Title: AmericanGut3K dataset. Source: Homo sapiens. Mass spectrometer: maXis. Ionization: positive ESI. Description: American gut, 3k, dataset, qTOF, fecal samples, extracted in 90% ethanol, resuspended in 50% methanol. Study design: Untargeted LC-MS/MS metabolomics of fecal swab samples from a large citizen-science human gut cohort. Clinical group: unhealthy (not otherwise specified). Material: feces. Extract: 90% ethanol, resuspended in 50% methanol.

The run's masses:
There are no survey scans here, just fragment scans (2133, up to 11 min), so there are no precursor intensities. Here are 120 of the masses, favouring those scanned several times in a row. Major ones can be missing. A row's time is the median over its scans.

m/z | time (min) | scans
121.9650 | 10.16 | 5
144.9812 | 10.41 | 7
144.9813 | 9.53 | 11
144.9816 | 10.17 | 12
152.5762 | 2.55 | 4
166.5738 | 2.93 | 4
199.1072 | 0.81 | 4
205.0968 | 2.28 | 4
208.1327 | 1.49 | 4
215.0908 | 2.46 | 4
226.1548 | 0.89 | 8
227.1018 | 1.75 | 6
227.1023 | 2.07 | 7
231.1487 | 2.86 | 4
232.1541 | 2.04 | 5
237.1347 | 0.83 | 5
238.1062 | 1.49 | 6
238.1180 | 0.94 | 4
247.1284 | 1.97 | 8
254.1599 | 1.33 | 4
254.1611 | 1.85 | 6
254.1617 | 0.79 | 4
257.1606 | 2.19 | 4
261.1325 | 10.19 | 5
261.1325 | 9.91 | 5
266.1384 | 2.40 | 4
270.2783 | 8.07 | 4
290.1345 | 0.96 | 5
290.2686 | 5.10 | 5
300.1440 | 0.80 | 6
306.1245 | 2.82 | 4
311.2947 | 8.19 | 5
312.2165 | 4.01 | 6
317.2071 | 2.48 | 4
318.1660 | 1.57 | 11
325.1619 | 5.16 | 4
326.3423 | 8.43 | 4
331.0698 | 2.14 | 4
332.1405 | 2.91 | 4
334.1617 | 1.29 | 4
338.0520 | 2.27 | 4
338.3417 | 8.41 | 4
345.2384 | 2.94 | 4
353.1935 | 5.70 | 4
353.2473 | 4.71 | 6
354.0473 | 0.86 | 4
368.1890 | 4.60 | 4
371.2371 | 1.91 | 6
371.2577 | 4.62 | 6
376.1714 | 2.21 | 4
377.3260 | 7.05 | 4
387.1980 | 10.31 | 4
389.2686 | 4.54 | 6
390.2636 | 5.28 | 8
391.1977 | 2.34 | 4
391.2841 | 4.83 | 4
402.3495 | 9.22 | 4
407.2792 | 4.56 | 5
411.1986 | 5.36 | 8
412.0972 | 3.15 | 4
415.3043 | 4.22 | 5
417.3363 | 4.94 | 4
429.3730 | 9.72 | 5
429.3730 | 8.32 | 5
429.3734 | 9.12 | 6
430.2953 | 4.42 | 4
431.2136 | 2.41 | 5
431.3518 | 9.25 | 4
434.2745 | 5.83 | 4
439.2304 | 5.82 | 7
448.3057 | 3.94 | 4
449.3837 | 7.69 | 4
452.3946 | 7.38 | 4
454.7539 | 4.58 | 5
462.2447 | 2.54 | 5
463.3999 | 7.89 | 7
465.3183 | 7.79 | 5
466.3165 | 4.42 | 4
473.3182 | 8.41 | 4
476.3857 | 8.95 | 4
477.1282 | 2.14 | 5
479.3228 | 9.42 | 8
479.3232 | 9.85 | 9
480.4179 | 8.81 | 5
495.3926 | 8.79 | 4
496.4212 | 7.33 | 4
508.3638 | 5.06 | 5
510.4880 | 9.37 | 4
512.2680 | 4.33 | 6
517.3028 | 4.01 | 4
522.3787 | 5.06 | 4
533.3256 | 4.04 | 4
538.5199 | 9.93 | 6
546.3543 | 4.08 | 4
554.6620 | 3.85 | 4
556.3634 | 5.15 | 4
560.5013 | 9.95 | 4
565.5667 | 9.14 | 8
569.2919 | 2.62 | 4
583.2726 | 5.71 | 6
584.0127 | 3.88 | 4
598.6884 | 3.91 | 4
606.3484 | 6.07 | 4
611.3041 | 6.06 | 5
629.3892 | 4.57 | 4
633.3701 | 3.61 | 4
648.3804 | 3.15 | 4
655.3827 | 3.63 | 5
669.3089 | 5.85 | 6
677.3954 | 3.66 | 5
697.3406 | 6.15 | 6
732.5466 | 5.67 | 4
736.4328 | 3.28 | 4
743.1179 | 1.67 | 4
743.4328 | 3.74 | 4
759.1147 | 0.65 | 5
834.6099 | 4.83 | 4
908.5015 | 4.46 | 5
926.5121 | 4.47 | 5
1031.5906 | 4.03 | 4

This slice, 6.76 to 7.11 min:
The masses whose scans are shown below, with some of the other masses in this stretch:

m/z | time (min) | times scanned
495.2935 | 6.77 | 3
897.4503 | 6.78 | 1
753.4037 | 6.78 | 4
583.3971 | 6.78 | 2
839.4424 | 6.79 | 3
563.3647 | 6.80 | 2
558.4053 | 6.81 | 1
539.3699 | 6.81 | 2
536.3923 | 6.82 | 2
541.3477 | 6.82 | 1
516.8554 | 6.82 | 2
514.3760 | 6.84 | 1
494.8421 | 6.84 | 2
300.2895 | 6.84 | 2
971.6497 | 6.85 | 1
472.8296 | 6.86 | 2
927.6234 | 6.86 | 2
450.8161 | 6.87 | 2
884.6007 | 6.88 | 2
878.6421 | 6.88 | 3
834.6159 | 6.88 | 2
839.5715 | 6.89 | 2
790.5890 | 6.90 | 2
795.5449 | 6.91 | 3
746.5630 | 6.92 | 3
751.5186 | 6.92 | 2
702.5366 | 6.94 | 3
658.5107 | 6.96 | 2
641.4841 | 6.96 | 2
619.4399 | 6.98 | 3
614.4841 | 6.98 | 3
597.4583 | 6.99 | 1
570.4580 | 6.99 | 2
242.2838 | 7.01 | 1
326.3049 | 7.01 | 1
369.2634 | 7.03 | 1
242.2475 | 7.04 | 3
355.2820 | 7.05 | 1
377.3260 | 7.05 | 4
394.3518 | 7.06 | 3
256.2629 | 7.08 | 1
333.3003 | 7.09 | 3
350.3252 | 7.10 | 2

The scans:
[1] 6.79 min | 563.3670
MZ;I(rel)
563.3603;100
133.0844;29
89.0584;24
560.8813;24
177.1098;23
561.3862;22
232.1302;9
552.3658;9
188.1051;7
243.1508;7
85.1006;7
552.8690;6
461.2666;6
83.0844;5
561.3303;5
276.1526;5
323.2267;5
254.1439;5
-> By mass alone: 85.1006 C6H13+, 83.0844 C6H11+.

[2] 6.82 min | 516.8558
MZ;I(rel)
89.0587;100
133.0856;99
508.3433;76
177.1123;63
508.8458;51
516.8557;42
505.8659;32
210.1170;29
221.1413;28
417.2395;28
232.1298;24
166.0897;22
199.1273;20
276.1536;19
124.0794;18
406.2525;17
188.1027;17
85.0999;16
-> By mass alone: 89.0587 C4H9O2+.

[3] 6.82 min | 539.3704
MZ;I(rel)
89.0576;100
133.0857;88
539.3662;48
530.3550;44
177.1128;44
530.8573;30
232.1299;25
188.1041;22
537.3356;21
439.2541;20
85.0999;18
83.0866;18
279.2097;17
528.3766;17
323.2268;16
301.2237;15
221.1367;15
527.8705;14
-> By mass alone: 133.0857 C6H13O3+.

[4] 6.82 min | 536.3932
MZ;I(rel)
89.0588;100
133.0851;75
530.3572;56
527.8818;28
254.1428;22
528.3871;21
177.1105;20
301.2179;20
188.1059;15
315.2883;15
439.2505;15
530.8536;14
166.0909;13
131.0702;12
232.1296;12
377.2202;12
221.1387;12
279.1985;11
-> Tentative composition C31H54NO6+. Estimated probability 0.57.
Peaks: 131.0702 C6H11O3+; 188.1059 C12H14NO+; 279.1985 C20H25N+•; 315.2883 C19H39O3+; 377.2202 C21H31NO5+•

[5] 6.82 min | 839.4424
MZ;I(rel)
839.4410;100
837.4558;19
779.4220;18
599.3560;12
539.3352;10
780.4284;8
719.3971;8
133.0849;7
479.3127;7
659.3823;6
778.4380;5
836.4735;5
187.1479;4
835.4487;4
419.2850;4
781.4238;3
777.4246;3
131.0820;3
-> Tentative composition C41H68NaO16+. This scan alone may not settle the call. Estimated probability 0.72.
Peaks: 133.0849 C6H13O3+; 187.1479 C14H19+; 479.3127 C29H44NaO4+; 539.3352 C31H48NaO6+; 599.3560 C33H52NaO8+; 659.3823 C30H59O15+; 779.4220 C41H63O14+; 839.4410 C41H68NaO16+ precursor

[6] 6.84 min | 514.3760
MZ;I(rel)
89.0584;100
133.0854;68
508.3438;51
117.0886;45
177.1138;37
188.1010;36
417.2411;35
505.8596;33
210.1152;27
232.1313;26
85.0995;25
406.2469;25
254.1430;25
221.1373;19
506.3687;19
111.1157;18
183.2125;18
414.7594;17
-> By mass alone: 111.1157 C8H15+.

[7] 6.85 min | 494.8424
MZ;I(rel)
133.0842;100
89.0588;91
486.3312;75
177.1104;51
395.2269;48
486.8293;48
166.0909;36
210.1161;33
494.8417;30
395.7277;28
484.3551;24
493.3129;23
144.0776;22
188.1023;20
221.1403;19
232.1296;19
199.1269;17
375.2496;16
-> By mass alone: 89.0588 C4H9O2+.

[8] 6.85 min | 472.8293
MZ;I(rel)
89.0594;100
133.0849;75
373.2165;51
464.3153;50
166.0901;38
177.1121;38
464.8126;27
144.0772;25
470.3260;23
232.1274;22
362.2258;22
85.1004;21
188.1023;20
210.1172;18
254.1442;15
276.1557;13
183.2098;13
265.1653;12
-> By mass alone: 89.0594 C4H9O2+, 85.1004 C6H13+.

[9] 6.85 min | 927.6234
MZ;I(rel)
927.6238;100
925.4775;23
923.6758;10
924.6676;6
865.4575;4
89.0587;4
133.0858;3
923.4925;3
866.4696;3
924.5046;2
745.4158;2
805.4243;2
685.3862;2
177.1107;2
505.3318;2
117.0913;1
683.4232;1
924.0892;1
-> By mass alone: 133.0858 C6H13O3+, 89.0587 C4H9O2+.

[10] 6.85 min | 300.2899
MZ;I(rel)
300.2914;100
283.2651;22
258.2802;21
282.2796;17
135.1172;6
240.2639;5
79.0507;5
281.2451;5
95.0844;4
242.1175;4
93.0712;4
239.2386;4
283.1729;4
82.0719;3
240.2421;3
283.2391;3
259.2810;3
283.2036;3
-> Precursor loses H2O to 282.2796. By mass alone: 95.0844 C7H11+.

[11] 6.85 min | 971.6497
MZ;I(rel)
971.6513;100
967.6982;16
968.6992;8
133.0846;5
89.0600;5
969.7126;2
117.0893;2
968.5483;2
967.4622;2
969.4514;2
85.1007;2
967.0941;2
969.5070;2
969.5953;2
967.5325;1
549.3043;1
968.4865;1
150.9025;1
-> Tentative composition C47H96NaO18+. This ion alone may not settle the call.

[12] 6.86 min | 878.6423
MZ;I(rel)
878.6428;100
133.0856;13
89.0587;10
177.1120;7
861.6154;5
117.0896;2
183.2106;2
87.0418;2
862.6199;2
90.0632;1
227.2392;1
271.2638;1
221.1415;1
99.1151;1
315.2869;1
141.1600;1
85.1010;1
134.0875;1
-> Tentative composition C43H92NO16+. Estimated probability 0.71.
Peaks: 85.1010 C6H13+; 89.0587 C4H9O2+; 133.0856 C6H13O3+; 177.1120 C8H17O4+; 183.2106 C13H27+; 221.1415 C13H19NO2+•; 271.2638 C17H35O2+; 315.2869 C19H39O3+; 861.6154 C43H89O16+; 878.6428 C43H92NO16+ precursor
Structure candidates for C43H88O16 [M+NH4]+, most likely first: CCCCCCCCCCCCCOCCOCCOCCOCCOCCOCCOCCOCCOCCOCCOCCOCCOCCOCCOCCO 36%; CC(C)CCCCCCCCCCOCCOCCOCCOCCOCCOCCOCCOCCOCCOCCOCCOCCOCCOCCOCCO 7%; not listed 57%

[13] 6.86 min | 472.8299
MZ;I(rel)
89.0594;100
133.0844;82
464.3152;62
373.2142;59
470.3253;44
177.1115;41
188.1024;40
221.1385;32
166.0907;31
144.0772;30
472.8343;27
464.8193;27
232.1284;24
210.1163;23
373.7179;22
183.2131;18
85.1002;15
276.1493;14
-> By mass alone: 89.0594 C4H9O2+, 85.1002 C6H13+.

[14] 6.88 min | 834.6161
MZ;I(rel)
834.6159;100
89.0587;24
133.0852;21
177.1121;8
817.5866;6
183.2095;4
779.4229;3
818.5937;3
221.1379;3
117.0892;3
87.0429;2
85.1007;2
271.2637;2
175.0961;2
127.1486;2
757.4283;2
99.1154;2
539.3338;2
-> Tentatively CCCCCCCCCCCCCOCCOCCOCCOCCOCCOCCOCCOCCOCCOCCOCCOCCOCCOCCO or a related isomer (C41H84O15, [M+NH4]+). Estimated probability 0.51. Class: Organooxygen compounds.
Peaks: 85.1007 C6H13+; 87.0429 C4H7O2+; 89.0587 C4H9O2+; 127.1486 C9H19+; 133.0852 C6H13O3+; 175.0961 C8H15O4+; 177.1121 C8H17O4+; 183.2095 C13H27+; 221.1379 C10H21O5+; 271.2637 C17H35O2+; 817.5866 C41H85O15+; 834.6159 C41H88NO15+ precursor
Structure candidates for C41H84O15 [M+NH4]+, most likely first: CCCCCCCCCCCCCOCCOCCOCCOCCOCCOCCOCCOCCOCCOCCOCCOCCOCCOCCO 37%; CC(C)CCCCCCCCCCOCCOCCOCCOCCOCCOCCOCCOCCOCCOCCOCCOCCOCCOCCO 5%; not listed 58%

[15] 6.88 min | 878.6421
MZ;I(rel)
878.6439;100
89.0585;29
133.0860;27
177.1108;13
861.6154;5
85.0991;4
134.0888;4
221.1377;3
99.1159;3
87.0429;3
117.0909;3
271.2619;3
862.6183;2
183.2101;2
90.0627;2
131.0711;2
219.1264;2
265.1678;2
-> Tentative composition C43H92NO16+. Estimated probability 0.71.
Peaks: 87.0429 C4H7O2+; 99.1159 C7H15+; 117.0909 C6H13O2+; 133.0860 C6H13O3+; 177.1108 C8H17O4+; 183.2101 C13H27+; 221.1377 C10H21O5+; 271.2619 C17H35O2+; 861.6154 C43H89O16+; 878.6439 C43H92NO16+ precursor
Structure candidates for C43H88O16 [M+NH4]+, most likely first: CCCCCCCCCCCCCOCCOCCOCCOCCOCCOCCOCCOCCOCCOCCOCCOCCOCCOCCOCCO 36%; CC(C)CCCCCCCCCCOCCOCCOCCOCCOCCOCCOCCOCCOCCOCCOCCOCCOCCOCCOCCO 7%; not listed 57%

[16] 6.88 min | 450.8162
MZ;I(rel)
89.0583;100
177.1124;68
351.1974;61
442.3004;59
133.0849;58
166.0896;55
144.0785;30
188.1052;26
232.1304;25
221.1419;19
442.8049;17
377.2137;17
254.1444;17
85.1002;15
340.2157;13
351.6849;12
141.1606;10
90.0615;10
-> By mass alone: 85.1002 C6H13+.

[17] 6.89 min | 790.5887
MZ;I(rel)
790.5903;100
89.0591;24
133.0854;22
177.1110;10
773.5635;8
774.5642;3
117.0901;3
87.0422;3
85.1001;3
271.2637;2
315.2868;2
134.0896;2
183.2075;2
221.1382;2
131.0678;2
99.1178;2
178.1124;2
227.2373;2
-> Likely formula C39H80O14 ([M+NH4]+, ion C39H84NO14+). Estimated probability 0.91. Class: Organooxygen compounds.
Peaks: 85.1001 C6H13+; 89.0591 C4H9O2+; 117.0901 C6H13O2+; 133.0854 C6H13O3+; 177.1110 C8H17O4+; 221.1382 C10H21O5+; 227.2373 C15H31O+; 271.2637 C17H35O2+; 315.2868 C19H39O3+; 773.5635 C39H81O14+; 790.5903 C39H84NO14+ precursor
Structure candidates for C39H80O14 [M+NH4]+, most likely first: CCCCCCCCCCCCCOCCOCCOCCOCCOCCOCCOCCOCCOCCOCCOCCOCCOCCO 37%; CC(C)CCCCCCCCCCOCCOCCOCCOCCOCCOCCOCCOCCOCCOCCOCCOCCOCCO 6%; not listed 57%

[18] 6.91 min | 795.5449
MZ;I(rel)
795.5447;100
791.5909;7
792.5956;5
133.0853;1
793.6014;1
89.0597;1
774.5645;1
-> Comes out with scan 17, and the two masses fit one molecule, C39H80O14, as [M+NH4]+ there and [M+Na]+ here. So this ion is probably C39H80NaO14+.

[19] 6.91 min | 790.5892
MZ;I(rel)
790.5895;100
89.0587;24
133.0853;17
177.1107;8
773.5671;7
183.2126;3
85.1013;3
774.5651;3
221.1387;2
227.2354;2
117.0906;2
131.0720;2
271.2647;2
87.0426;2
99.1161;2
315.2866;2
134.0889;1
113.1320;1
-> Likely formula C39H80O14 ([M+NH4]+, ion C39H84NO14+). Estimated probability 0.91. Class: Organooxygen compounds.
Peaks: 85.1013 C6H13+; 89.0587 C4H9O2+; 99.1161 C7H15+; 113.1320 C8H17+; 117.0906 C6H13O2+; 133.0853 C6H13O3+; 177.1107 C8H17O4+; 221.1387 C10H21O5+; 227.2354 C15H31O+; 790.5895 C39H84NO14+ precursor
Structure candidates for C39H80O14 [M+NH4]+, most likely first: CCCCCCCCCCCCCOCCOCCOCCOCCOCCOCCOCCOCCOCCOCCOCCOCCOCCO 37%; CC(C)CCCCCCCCCCOCCOCCOCCOCCOCCOCCOCCOCCOCCOCCOCCOCCOCCO 6%; not listed 57%

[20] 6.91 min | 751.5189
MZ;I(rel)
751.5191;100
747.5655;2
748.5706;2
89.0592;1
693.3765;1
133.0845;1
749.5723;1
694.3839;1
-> Tentative composition C37H76NaO13+. This ion alone may not settle the call.

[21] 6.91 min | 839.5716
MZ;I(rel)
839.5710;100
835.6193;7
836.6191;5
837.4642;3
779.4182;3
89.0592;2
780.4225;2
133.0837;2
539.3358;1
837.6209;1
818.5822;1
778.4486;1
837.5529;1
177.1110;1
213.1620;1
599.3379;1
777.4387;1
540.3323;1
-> Comes out with scan 14, and together they fit one molecule, C41H84O15, as [M+NH4]+ there and [M+Na]+ here. That would make the ion C41H84NaO15+.

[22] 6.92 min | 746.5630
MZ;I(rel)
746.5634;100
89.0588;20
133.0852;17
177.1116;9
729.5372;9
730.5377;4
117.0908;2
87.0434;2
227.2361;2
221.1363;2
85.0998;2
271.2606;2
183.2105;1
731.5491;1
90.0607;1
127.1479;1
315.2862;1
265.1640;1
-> Likely formula C37H76O13 ([M+NH4]+, ion C37H80NO13+). Estimated probability 0.96. Class: Organooxygen compounds.
Peaks: 87.0434 C4H7O2+; 89.0588 C4H9O2+; 117.0908 C6H13O2+; 127.1479 C9H19+; 133.0852 C6H13O3+; 177.1116 C8H17O4+; 183.2105 C13H27+; 227.2361 C15H31O+; 265.1640 C12H25O6+; 729.5372 C37H77O13+; 746.5634 C37H80NO13+ precursor
Structure candidates for C37H76O13 [M+NH4]+, most likely first: CCCCCCCCCCCCCOCCOCCOCCOCCOCCOCCOCCOCCOCCOCCOCCOCCO 34%; CC(C)CCCCCCCCCCOCCOCCOCCOCCOCCOCCOCCOCCOCCOCCOCCOCCO 6%; not listed 60%

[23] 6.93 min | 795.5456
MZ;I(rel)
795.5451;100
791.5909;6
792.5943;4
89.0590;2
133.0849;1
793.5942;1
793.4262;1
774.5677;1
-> Elutes with scan 17, and together they fit one molecule, C39H80O14, as [M+NH4]+ there and [M+Na]+ here. So this ion is probably C39H80NaO14+.

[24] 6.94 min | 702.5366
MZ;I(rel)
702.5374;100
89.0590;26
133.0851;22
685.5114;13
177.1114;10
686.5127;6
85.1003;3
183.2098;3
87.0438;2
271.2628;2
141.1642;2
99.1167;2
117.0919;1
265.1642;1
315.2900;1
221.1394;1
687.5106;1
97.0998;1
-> Tentatively CCCCCCCCCCCCCOCCOCCOCCOCCOCCOCCOCCOCCOCCOCCOCCO or a related isomer (C35H72O12, [M+NH4]+). Estimated probability 0.52. Class: Organooxygen compounds.
Peaks: 85.1003 C6H13+; 87.0438 C4H7O2+; 89.0590 C4H9O2+; 99.1167 C7H15+; 133.0851 C6H13O3+; 141.1642 C10H21+; 177.1114 C8H17O4+; 183.2098 C13H27+; 265.1642 C12H25O6+; 271.2628 C17H35O2+; 315.2900 C19H39O3+; 685.5114 C35H73O12+; 702.5374 C35H76NO12+ precursor
Structure candidates for C35H72O12 [M+NH4]+, most likely first: CCCCCCCCCCCCCOCCOCCOCCOCCOCCOCCOCCOCCOCCOCCOCCO 41%; CC(C)CCCCCCCCCCOCCOCCOCCOCCOCCOCCOCCOCCOCCOCCOCCO 7%; not listed 52%

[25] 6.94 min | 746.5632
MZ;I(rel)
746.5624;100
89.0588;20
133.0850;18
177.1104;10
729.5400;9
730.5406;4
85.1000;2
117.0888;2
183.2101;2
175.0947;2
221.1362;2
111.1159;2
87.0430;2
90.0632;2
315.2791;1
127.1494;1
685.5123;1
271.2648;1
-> Likely formula C37H76O13 ([M+NH4]+, ion C37H80NO13+). This scan alone may not settle the call. Estimated probability 0.70.
Peaks: 85.1000 C6H13+; 87.0430 C4H7O2+; 89.0588 C4H9O2+; 111.1159 C8H15+; 133.0850 C6H13O3+; 183.2101 C13H27+; 746.5624 C37H80NO13+ precursor
Structure candidates for C37H76O13 [M+NH4]+, most likely first: CCCCCCCCCCCCCOCCOCCOCCOCCOCCOCCOCCOCCOCCOCCOCCOCCO 19%; CC(C)CCCCCCCCCCOCCOCCOCCOCCOCCOCCOCCOCCOCCOCCOCCOCCO 6%; not listed 75%

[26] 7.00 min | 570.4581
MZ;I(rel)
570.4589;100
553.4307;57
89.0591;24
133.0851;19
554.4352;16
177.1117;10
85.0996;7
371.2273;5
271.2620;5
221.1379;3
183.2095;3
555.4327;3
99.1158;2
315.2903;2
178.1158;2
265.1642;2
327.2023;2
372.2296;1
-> Likely formula C29H60O9 ([M+NH4]+, ion C29H64NO9+). Estimated probability 0.97. Class: Organooxygen compounds.
Peaks: 89.0591 C4H9O2+; 133.0851 C6H13O3+; 177.1117 C8H17O4+; 183.2095 C13H27+; 221.1379 C10H21O5+; 271.2620 C17H35O2+; 371.2273 C16H35O9+; 553.4307 C29H61O9+; 570.4589 C29H64NO9+ precursor
Structure candidates for C29H60O9 [M+NH4]+, most likely first: CCCCCCCCCCCCCOCCOCCOCCOCCOCCOCCOCCOCCO 33%; CC(C)CCCCCCCCCCOCCOCCOCCOCCOCCOCCOCCOCCO 7%; not listed 60%

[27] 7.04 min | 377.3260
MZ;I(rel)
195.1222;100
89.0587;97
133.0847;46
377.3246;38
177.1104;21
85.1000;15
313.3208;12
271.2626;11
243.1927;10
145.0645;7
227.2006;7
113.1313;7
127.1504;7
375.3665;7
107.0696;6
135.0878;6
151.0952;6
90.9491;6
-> Likely formula C21H44O5 ([M+H]+, ion C21H45O5+). Estimated probability 0.95. Class: Organooxygen compounds.
Peaks: 85.1000 C6H13+; 107.0696 C4H11O3+; 113.1313 C8H17+; 151.0952 C6H15O4+; 195.1222 C8H19O5+; 271.2626 C17H35O2+; 377.3246 C21H45O5+ precursor
Structure candidates for C21H44O5 [M+H]+, most likely first: 2-[2-[2-(2-tridecoxyethoxy)ethoxy]ethoxy]ethanol, CCCCCCCCCCCCCOCCOCCOCCOCCO 43%; 2-[2-[2-[2-(11-methyldodecoxy)ethoxy]ethoxy]ethoxy]ethanol, CC(C)CCCCCCCCCCOCCOCCOCCOCCO 5%; not listed 52%

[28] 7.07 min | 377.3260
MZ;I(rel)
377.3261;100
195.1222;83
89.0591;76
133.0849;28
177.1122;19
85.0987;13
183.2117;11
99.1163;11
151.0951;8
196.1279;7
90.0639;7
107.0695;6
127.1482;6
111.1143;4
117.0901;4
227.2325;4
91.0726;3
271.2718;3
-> Likely formula C21H44O5 ([M+H]+, ion C21H45O5+). Estimated probability 0.98. Class: Organooxygen compounds.
Peaks: 99.1163 C7H15+; 107.0695 C4H11O3+; 117.0901 C6H13O2+; 127.1482 C9H19+; 195.1222 C8H19O5+; 377.3261 C21H45O5+ precursor
Structure candidates for C21H44O5 [M+H]+, most likely first: 2-[2-[2-(2-tridecoxyethoxy)ethoxy]ethoxy]ethanol, CCCCCCCCCCCCCOCCOCCOCCOCCO 43%; 2-[2-[2-[2-(11-methyldodecoxy)ethoxy]ethoxy]ethoxy]ethanol, CC(C)CCCCCCCCCCOCCOCCOCCOCCO 5%; not listed 52%

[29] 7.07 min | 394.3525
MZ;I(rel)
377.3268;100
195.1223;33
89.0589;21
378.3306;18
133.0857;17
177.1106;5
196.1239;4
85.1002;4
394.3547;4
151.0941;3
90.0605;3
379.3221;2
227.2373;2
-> Comes out with scan 27, and together they fit one molecule, C21H44O5, as [M+H]+ there and [M+NH4]+ here. The ion is then C21H48NO5+.
Peaks: 85.1002 C6H13+; 195.1223 C8H19O5+; 377.3268 C21H45O5+; 394.3547 C21H48NO5+ precursor
Structure candidates for C21H44O5 [M+NH4]+, most likely first: 2-[2-[2-(2-tridecoxyethoxy)ethoxy]ethoxy]ethanol, CCCCCCCCCCCCCOCCOCCOCCOCCO 26%; 2-[2-[2-[2-(11-methyldodecoxy)ethoxy]ethoxy]ethoxy]ethanol, CC(C)CCCCCCCCCCOCCOCCOCCOCCO 3%; not listed 71%

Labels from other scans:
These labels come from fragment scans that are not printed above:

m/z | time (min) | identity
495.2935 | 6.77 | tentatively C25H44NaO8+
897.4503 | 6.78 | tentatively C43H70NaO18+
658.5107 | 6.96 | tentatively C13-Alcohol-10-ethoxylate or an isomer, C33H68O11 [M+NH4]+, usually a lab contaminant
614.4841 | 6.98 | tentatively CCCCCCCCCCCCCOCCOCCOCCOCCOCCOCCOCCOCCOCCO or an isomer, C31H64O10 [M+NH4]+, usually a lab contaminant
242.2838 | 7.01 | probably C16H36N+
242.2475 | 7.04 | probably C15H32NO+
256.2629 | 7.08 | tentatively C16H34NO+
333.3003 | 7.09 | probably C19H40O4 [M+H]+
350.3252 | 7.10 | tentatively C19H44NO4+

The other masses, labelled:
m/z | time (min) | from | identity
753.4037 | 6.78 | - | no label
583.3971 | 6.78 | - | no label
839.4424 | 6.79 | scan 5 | tentatively C41H68NaO16+
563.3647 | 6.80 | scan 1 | no label
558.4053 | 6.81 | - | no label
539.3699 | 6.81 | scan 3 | no label
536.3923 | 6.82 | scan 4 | tentatively C31H54NO6+
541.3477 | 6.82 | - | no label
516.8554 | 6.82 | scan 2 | no label
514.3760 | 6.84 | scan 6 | no label
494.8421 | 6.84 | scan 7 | no label
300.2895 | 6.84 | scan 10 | no label
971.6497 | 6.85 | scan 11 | tentatively C47H96NaO18+
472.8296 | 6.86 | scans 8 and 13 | no label
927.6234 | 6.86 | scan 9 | no label
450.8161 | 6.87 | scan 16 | no label
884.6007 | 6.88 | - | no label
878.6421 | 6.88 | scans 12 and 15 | tentatively C43H92NO16+, in a PEG-type series, so probably a contaminant
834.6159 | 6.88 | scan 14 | tentatively CCCCCCCCCCCCCOCCOCCOCCOCCOCCOCCOCCOCCOCCOCCOCCOCCOCCOCCO or an isomer, C41H84O15 [M+NH4]+, usually a lab contaminant
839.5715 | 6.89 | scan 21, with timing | probably [M+Na]+ of the molecule that gives 834.6159 (C41H84O15), usually a lab contaminant
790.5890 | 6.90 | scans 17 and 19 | probably C39H80O14 [M+NH4]+, in a PEG-type series, so probably a contaminant
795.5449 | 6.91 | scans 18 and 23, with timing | probably [M+Na]+ of the molecule that gives 790.5890 (C39H80O14), in a PEG-type series, so probably a contaminant
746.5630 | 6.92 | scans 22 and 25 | probably C37H76O13 [M+NH4]+, in a PEG-type series, so probably a contaminant
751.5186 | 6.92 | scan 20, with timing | probably [M+Na]+ of the molecule that gives 746.5630 (C37H76O13), in a PEG-type series, so probably a contaminant
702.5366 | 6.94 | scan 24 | tentatively CCCCCCCCCCCCCOCCOCCOCCOCCOCCOCCOCCOCCOCCOCCOCCO or an isomer, C35H72O12 [M+NH4]+, usually a lab contaminant
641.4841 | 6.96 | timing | probably [M+H]+ of the molecule that gives 658.5107 (tentatively C13-Alcohol-10-ethoxylate or an isomer), usually a lab contaminant
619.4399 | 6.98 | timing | probably [M+Na]+ of the molecule that gives 614.4841 (tentatively CCCCCCCCCCCCCOCCOCCOCCOCCOCCOCCOCCOCCOCCO or an isomer), usually a lab contaminant
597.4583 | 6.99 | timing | probably [M+H]+ of the molecule that gives 614.4841 (tentatively CCCCCCCCCCCCCOCCOCCOCCOCCOCCOCCOCCOCCOCCO or an isomer), usually a lab contaminant
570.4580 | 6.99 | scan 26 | probably C29H60O9 [M+NH4]+, in a PEG-type series, so probably a contaminant
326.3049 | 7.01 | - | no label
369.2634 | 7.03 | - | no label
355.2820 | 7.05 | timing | probably [M+Na]+ of the molecule that gives 333.3003 (C19H40O4)
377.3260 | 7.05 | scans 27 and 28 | probably C21H44O5 [M+H]+
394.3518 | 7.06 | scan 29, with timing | probably [M+NH4]+ of the molecule that gives 377.3260 (C21H44O5)

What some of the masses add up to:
- At 6.88 min, 2 masses probably come from one molecule, tentatively CCCCCCCCCCCCCOCCOCCOCCOCCOCCOCCOCCOCCOCCOCCOCCOCCOCCOCCO or an isomer (C41H84O15), usually a lab contaminant: 834.6159 [M+NH4]+ and 839.5715 [M+Na]+.
- At 6.90 min, 2 masses probably come from one molecule, C39H80O14, in a PEG-type series, so probably a contaminant: 790.5890 [M+NH4]+ and 795.5449 [M+Na]+.
- At 6.92 min, 2 masses probably come from one molecule, C37H76O13, in a PEG-type series, so probably a contaminant: 746.5630 [M+NH4]+ and 751.5186 [M+Na]+.
- At 6.96 min, 2 masses probably come from one molecule, tentatively C13-Alcohol-10-ethoxylate or an isomer (C33H68O11), usually a lab contaminant: 658.5107 [M+NH4]+ and 641.4841 [M+H]+.
- At 6.98 min, 3 masses probably come from one molecule, tentatively CCCCCCCCCCCCCOCCOCCOCCOCCOCCOCCOCCOCCOCCO or an isomer (C31H64O10), usually a lab contaminant: 614.4841 [M+NH4]+, 597.4583 [M+H]+ and 619.4399 [M+Na]+.
- At 7.05 min, 2 masses probably come from one molecule, C21H44O5: 377.3260 [M+H]+ and 394.3518 [M+NH4]+.
- At 7.09 min, 2 masses probably come from one molecule, C19H40O4: 333.3003 [M+H]+ and 355.2820 [M+Na]+.